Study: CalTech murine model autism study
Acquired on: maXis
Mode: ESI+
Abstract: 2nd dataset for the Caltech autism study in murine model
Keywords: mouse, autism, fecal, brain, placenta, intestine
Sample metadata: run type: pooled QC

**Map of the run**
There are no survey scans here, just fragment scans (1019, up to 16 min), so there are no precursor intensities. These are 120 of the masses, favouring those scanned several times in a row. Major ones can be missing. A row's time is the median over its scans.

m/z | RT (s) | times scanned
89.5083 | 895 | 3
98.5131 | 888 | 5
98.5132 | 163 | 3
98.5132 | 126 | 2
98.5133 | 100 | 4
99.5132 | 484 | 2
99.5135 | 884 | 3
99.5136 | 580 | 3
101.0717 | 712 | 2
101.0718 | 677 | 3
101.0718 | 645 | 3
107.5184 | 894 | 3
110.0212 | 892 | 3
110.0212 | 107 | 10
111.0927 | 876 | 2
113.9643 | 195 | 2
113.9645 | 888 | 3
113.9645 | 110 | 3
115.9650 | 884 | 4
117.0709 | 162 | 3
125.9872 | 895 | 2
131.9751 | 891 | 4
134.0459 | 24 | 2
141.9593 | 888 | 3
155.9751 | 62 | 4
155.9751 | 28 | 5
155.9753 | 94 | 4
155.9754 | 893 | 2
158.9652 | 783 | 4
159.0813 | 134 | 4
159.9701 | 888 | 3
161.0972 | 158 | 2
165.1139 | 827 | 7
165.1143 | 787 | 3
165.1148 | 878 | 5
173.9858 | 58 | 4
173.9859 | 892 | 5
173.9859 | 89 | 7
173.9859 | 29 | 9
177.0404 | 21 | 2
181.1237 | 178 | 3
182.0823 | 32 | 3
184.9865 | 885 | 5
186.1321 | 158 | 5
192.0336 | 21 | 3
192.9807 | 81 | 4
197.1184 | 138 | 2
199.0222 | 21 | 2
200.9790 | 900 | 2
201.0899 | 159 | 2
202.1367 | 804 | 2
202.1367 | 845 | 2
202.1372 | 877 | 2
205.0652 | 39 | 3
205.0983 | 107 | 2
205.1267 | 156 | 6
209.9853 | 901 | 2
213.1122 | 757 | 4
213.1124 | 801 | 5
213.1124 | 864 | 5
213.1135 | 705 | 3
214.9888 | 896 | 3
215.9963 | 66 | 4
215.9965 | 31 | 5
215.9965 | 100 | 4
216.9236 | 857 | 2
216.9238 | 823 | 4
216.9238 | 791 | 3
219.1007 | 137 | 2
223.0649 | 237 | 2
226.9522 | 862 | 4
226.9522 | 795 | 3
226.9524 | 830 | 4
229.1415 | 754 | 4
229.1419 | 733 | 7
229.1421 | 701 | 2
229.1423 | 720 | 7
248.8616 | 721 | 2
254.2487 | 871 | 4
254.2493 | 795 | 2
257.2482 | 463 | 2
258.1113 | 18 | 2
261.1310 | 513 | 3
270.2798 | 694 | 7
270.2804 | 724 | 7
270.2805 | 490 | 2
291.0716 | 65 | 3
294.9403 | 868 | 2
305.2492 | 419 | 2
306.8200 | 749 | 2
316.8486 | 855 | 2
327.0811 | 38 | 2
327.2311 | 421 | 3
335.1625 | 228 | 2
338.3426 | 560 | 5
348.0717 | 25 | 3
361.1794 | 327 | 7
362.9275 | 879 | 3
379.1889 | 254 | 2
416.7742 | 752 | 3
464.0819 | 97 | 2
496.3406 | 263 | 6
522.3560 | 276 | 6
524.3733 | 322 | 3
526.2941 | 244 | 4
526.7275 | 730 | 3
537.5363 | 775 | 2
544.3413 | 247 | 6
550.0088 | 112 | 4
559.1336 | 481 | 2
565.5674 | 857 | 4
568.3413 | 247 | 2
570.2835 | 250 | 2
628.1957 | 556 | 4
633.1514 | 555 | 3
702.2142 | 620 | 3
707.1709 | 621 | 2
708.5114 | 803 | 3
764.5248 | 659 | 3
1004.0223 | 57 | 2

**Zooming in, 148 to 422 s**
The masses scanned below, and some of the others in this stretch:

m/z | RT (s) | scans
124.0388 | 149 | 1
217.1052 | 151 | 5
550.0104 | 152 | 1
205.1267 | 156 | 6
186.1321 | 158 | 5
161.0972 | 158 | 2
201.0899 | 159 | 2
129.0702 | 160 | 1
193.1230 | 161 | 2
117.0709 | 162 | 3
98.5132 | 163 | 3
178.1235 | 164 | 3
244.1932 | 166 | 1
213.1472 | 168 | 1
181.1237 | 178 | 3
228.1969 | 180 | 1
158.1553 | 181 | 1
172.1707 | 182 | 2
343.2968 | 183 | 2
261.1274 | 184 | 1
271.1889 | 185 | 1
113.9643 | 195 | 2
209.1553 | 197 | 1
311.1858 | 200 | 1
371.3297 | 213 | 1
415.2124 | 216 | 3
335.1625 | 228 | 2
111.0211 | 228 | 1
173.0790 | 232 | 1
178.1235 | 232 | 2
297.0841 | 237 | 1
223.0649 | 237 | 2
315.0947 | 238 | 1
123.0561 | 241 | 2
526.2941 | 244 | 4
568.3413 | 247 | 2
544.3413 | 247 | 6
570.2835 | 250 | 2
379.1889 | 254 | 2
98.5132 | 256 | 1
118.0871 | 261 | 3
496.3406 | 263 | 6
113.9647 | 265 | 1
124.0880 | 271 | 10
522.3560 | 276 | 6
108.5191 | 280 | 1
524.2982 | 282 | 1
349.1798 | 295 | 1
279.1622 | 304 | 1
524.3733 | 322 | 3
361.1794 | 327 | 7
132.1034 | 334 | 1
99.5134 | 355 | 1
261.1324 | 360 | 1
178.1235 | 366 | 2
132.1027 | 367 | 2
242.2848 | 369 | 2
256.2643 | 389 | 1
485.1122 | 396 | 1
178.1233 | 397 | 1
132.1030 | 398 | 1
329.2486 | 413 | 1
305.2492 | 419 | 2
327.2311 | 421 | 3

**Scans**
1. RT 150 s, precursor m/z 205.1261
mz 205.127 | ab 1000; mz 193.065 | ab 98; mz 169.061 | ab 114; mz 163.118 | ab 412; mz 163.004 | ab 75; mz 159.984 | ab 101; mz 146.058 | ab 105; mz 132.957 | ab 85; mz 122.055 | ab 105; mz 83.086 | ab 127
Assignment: No confident match or formula.

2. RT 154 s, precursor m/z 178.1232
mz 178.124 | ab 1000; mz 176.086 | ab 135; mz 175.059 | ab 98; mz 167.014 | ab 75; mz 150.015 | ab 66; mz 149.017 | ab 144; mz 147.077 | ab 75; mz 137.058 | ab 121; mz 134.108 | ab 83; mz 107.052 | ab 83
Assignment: Ion formula probably C11H16NO+. A better scan would help confirm this.

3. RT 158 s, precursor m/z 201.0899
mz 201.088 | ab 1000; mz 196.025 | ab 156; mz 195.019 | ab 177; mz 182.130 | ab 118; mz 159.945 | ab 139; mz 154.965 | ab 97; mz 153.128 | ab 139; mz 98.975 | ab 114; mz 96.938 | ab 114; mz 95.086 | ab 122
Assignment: Ion formula probably C11H14NaO2+. Another ion of the same compound would help confirm this.

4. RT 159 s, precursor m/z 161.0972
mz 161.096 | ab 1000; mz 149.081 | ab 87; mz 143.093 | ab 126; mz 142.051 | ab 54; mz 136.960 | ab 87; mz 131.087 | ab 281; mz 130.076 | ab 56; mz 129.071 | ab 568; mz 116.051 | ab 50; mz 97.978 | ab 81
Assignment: Ion formula probably C11H13O+. A better scan would help confirm this.

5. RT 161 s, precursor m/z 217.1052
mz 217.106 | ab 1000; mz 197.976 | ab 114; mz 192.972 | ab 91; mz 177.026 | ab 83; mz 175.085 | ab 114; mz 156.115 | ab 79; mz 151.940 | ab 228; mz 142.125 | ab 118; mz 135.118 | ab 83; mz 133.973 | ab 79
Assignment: Ion formula probably C9H14N4NaO+. A better scan would help confirm this.

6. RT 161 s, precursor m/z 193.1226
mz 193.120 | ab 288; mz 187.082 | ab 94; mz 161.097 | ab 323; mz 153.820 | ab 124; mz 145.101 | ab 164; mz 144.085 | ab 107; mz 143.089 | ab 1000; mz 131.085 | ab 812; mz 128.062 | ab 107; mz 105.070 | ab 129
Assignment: Composition C12H17O2+; not identified further. A better scan would help confirm this.
Fragment ions: 105.070 = C8H9+ (C4H8O2 lost); 131.085 = C10H11+ (C2H6O2 lost); 145.101 = C11H13+ (CH4O2 lost); 161.097 = C11H13O+ (CH4O lost); 193.120 = C12H17O2+ precursor

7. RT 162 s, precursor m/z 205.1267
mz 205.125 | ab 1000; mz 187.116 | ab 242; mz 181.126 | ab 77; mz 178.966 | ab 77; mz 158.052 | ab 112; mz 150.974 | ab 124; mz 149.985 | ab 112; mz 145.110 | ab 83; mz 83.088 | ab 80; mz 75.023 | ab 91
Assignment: Ion formula probably C10H21O2S+. A better scan would help confirm this.

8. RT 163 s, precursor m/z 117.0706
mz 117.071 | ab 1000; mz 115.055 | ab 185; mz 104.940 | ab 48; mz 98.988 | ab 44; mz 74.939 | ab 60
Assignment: Composition C9H9+; not identified further. A better scan would help confirm this.

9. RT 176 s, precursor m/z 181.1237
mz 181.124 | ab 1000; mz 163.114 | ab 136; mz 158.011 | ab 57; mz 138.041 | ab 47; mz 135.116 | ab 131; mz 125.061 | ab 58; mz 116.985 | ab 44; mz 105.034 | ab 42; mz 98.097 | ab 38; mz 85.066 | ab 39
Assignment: Composition C11H17O2+; not identified further. A better scan would help confirm this.

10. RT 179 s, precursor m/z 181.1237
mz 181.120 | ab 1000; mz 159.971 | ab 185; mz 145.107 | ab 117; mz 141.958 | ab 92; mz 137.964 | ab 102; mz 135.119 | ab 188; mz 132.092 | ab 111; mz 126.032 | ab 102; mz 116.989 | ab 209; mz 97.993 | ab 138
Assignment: Composition C11H17O2+; not identified further. A better scan would help confirm this.

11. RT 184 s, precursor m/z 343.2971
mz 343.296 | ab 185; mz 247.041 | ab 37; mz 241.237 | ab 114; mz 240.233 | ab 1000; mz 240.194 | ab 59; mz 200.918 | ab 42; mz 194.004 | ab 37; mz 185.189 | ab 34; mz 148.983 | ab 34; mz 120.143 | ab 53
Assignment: Composition C19H39N2O3+; not identified further. Class: Carboxylic acids and derivatives. A better scan would help confirm this.
Fragment ions: 240.194 = C14H26NO2+; 240.233 = C15H30NO+; 343.296 = C19H39N2O3+ precursor

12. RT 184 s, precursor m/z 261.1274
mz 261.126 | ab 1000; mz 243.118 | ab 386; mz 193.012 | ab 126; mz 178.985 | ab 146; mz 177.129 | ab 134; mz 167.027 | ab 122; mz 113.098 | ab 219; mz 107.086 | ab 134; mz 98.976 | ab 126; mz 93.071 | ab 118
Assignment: Ion formula probably C11H21N2O3S+. A better scan would help confirm this.

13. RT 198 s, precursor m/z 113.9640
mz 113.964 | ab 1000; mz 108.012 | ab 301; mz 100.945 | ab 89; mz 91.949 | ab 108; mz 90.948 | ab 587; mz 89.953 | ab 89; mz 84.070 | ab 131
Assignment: Reads as inorganic or metal-containing ion.

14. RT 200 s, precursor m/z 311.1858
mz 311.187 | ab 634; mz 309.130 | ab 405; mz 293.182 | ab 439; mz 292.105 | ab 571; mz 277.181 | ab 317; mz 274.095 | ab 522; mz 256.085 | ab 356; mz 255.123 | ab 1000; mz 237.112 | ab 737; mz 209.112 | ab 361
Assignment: Losses from the precursor: C4H8 to 255.123.

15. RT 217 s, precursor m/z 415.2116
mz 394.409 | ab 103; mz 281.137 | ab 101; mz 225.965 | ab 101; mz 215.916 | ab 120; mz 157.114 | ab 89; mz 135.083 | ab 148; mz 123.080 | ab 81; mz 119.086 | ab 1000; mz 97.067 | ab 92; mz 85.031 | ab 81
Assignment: Likely formula C24H30O6 ([M+H]+, ion C24H31O6+).
Fragment ions: 119.086 = C9H11+; 123.080 = C8H11O+; 281.137 = C15H21O5+

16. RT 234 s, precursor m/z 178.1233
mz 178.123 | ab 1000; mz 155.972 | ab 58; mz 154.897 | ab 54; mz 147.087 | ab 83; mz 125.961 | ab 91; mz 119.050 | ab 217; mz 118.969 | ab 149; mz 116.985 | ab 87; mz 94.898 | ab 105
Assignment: Composition C11H16NO+; not identified further. A better scan would help confirm this.

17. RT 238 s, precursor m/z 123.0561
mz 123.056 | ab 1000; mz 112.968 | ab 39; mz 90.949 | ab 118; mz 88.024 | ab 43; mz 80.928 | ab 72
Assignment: Ion formula probably C6H7N2O+. A better scan would help confirm this.

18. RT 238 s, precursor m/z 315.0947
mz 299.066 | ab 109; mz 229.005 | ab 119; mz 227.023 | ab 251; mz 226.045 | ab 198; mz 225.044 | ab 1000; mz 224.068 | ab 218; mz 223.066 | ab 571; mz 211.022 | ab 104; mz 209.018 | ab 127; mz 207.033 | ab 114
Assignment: Reads as siloxane background ion. A better scan would help confirm this.

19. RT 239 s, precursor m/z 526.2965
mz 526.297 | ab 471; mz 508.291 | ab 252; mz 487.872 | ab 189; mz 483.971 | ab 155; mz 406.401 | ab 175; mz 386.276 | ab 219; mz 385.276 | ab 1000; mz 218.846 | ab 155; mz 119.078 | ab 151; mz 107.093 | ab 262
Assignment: Composition C27H45NO7P+; not identified further. A better scan would help confirm this.

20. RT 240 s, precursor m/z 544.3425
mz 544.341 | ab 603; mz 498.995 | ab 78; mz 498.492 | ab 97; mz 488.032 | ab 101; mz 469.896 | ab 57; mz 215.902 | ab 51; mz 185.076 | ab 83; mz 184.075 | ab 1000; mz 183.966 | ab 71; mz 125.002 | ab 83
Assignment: A weak lead: LPC 20:4, C28H50NO7P, [M+H]+. A better scan would help confirm this.
Fragment ions: 184.075 = C12H10NO+; 544.341 = C28H51NO7P+ precursor

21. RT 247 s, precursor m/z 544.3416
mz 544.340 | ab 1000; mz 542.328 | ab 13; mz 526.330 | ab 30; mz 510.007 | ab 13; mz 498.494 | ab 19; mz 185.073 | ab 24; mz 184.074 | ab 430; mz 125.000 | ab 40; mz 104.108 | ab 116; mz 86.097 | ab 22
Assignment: Likely formula C28H50NO7P ([M+H]+, ion C28H51NO7P+). A better scan would help confirm this.
Fragment ions: 86.097 = C5H12N+; 125.000 = C2H6O4P+; 526.330 = C28H49NO6P+ (H2O lost); 544.340 = C28H51NO7P+ precursor

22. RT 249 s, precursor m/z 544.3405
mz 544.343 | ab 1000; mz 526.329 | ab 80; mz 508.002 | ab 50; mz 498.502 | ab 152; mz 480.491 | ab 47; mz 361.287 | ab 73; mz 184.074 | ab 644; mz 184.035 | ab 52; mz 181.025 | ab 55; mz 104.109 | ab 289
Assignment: A weak lead: LPC 20:4, C28H50NO7P, [M+H]+.
Fragment ions: 181.025 = C5H10O5P+; 184.035 = C4H11NO5P+; 184.074 = C5H15NO4P+; 526.329 = C28H49NO6P+ (H2O lost); 544.343 = C28H51NO7P+ precursor

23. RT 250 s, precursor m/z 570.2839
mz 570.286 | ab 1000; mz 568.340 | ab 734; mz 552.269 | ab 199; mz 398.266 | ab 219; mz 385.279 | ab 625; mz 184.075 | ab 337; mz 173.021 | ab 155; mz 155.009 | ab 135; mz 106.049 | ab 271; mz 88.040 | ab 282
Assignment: Composition C28H45NO9P+; not identified further. Class: Glycerophospholipids.
Fragment ions: 88.040 = C3H6NO2+; 106.049 = C3H8NO3+; 155.009 = C3H8O5P+; 173.021 = C3H10O6P+; 184.075 = C12H10NO+; 552.269 = C28H43NO8P+ (H2O lost); 570.286 = C28H45NO9P+ precursor

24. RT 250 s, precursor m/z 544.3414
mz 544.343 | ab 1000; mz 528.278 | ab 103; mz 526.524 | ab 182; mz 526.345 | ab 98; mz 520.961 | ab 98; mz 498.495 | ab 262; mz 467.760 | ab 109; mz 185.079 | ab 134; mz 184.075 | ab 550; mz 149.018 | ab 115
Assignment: Composition C28H51NO7P+; not identified further. A better scan would help confirm this.

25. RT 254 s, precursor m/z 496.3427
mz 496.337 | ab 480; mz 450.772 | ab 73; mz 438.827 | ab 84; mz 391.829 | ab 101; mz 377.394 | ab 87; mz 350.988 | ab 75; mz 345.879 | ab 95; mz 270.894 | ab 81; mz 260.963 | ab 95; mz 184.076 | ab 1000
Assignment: Composition C24H51NO7P+; not identified further. A better scan would help confirm this.
Fragment ions: 184.076 = C12H10NO+; 496.337 = C24H51NO7P+ precursor

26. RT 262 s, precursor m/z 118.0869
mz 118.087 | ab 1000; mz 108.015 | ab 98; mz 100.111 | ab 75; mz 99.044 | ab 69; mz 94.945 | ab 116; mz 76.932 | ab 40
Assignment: Ion formula probably C5H12NO2+.

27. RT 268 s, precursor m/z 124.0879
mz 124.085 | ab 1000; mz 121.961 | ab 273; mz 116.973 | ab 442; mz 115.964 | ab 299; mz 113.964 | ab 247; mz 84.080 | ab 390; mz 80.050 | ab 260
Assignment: Ion formula probably C6H10N3+. A better scan would help confirm this.

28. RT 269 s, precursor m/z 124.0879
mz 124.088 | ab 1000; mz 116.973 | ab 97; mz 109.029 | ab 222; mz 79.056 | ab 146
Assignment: Ion formula probably C6H10N3+. A better scan would help confirm this.

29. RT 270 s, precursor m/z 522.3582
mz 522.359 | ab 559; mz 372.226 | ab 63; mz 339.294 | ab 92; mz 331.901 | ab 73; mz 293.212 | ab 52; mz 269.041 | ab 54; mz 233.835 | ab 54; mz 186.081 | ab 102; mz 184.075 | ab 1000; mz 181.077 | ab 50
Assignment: Ion formula probably C26H53NO7P+. Class: Glycerophospholipids.
Fragment ions: 184.075 = C12H10NO+; 522.359 = C26H53NO7P+ precursor

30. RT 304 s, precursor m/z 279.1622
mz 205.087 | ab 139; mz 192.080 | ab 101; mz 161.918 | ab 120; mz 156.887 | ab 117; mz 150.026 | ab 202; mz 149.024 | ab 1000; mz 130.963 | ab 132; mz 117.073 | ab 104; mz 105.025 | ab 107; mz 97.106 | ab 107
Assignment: Candidate ion formulas, none certain: C13H27O4S+ 0.11.

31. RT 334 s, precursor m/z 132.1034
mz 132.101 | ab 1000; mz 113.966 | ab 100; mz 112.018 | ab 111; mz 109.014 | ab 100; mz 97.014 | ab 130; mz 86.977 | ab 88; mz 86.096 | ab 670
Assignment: Likely formula C6H13NO2 ([M+H]+, ion C6H14NO2+).
Fragment ions: 86.096 = C5H12N+ (CH2O2 lost); 132.101 = C6H14NO2+ precursor

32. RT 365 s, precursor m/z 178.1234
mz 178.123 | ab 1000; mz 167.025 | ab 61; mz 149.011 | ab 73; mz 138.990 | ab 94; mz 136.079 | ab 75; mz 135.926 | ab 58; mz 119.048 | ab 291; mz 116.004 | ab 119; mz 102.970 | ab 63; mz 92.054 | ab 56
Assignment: Composition C11H16NO+; not identified further. A better scan would help confirm this.

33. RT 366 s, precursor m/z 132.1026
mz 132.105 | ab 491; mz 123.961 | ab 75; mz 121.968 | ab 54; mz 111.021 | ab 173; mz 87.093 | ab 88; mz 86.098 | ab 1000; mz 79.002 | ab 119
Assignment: Ion formula probably C6H14NO2+. A better scan would help confirm this.

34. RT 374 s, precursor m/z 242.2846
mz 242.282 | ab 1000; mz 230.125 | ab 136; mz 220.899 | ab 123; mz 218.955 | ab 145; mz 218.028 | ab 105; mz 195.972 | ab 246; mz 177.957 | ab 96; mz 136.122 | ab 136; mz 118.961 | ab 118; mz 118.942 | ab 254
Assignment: Ion formula probably C16H36N+. Much of the strong signal is not assigned to this ion.

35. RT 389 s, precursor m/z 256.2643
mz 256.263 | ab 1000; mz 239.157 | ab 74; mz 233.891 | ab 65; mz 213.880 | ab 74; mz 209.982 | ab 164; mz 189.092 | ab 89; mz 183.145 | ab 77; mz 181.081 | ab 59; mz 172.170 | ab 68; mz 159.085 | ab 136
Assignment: Ion formula probably C16H34NO+. A better scan would help confirm this.

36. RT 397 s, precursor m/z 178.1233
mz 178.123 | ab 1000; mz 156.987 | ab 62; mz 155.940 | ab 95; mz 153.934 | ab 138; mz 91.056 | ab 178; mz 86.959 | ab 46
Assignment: Ion formula probably C11H16NO+. A better scan would help confirm this.

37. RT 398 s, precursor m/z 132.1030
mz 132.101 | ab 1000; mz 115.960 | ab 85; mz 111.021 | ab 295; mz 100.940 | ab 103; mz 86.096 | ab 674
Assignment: Likely formula C6H13NO2 ([M+H]+, ion C6H14NO2+). A better scan would help confirm this.
Fragment ions: 86.096 = C5H12N+ (CH2O2 lost); 132.101 = C6H14NO2+ precursor
Possible structures for C6H13NO2 [M+H]+ (probability): Leucine, CC(C)CC(N)C(=O)O (0.45); Isoleucine, CCC(C)C(N)C(=O)O (0.06); something else (0.49)

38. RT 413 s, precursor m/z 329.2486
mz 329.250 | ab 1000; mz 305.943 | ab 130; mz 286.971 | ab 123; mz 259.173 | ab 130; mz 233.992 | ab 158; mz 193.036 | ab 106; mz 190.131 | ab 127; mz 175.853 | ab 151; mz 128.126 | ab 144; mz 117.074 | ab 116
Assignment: Ion formula probably C22H33O2+. A better scan would help confirm this. Much of the strong signal is not assigned to this ion.

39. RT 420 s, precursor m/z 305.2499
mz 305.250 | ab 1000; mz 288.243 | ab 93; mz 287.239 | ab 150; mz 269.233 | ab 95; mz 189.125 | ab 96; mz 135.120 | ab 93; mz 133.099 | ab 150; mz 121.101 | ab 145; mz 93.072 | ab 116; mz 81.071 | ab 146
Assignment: Losses from the precursor: H2O to 287.239.

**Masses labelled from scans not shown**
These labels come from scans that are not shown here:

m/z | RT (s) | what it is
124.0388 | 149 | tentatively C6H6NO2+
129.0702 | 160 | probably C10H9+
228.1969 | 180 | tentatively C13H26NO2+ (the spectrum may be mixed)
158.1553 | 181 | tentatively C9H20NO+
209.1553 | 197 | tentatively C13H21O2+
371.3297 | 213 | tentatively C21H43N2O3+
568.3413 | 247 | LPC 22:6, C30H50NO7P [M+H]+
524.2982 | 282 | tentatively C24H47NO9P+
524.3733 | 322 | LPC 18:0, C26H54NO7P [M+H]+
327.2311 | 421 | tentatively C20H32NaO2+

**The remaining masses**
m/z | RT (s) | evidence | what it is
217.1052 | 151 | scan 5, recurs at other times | tentatively C9H14N4NaO+ (perhaps background, or a peak's tail)
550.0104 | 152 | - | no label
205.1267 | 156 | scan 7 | tentatively C10H21O2S+
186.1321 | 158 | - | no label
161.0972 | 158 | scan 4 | tentatively C11H13O+
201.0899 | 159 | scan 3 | tentatively C11H14NaO2+
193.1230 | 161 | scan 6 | probably C12H17O2+
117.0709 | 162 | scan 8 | probably C9H9+
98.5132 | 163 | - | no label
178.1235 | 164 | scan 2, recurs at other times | tentatively C11H16NO+ (perhaps background, or a peak's tail)
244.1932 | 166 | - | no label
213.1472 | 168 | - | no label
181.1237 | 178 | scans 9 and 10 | probably C11H17O2+
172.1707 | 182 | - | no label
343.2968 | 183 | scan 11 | probably C19H39N2O3+
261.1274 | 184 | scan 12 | tentatively C11H21N2O3S+
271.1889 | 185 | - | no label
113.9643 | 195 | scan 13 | probably an inorganic or metal-containing ion
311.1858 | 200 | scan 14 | no label
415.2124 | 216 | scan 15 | probably C24H30O6 [M+H]+
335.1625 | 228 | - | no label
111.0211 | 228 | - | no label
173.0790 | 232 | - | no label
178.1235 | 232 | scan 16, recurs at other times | probably C11H16NO+ (perhaps background, or a peak's tail)
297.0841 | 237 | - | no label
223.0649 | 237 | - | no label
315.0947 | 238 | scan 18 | probably a siloxane background ion
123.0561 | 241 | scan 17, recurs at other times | tentatively C6H7N2O+ (perhaps background, or a peak's tail)
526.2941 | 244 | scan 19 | probably C27H45NO7P+
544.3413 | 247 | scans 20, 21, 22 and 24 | tentatively LPC 20:4, C28H50NO7P [M+H]+
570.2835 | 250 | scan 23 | C28H45NO9P+
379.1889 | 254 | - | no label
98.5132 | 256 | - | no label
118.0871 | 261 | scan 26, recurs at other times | tentatively C5H12NO2+ (perhaps background, or a peak's tail)
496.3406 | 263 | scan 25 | probably C24H51NO7P+
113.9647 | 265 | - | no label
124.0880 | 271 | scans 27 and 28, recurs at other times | tentatively C6H10N3+ (perhaps background, or a peak's tail)
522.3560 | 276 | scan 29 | tentatively C26H53NO7P+
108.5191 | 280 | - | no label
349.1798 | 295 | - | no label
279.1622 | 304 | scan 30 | no label
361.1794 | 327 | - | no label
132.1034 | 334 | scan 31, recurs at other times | probably C6H13NO2 [M+H]+ (perhaps background, or a peak's tail)
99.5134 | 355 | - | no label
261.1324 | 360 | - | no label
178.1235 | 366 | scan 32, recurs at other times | probably C11H16NO+ (perhaps background, or a peak's tail)
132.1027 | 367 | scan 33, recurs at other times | tentatively C6H14NO2+ (perhaps background, or a peak's tail)
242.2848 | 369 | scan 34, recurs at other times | tentatively C16H36N+ (the spectrum may be mixed) (perhaps background, or a peak's tail)
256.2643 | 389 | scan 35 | tentatively C16H34NO+
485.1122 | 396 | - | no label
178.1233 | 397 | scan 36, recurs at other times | tentatively C11H16NO+ (perhaps background, or a peak's tail)
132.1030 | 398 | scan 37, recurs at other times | probably C6H13NO2 [M+H]+ (perhaps background, or a peak's tail)
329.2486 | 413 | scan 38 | tentatively C22H33O2+ (the spectrum may be mixed)
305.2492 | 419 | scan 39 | no label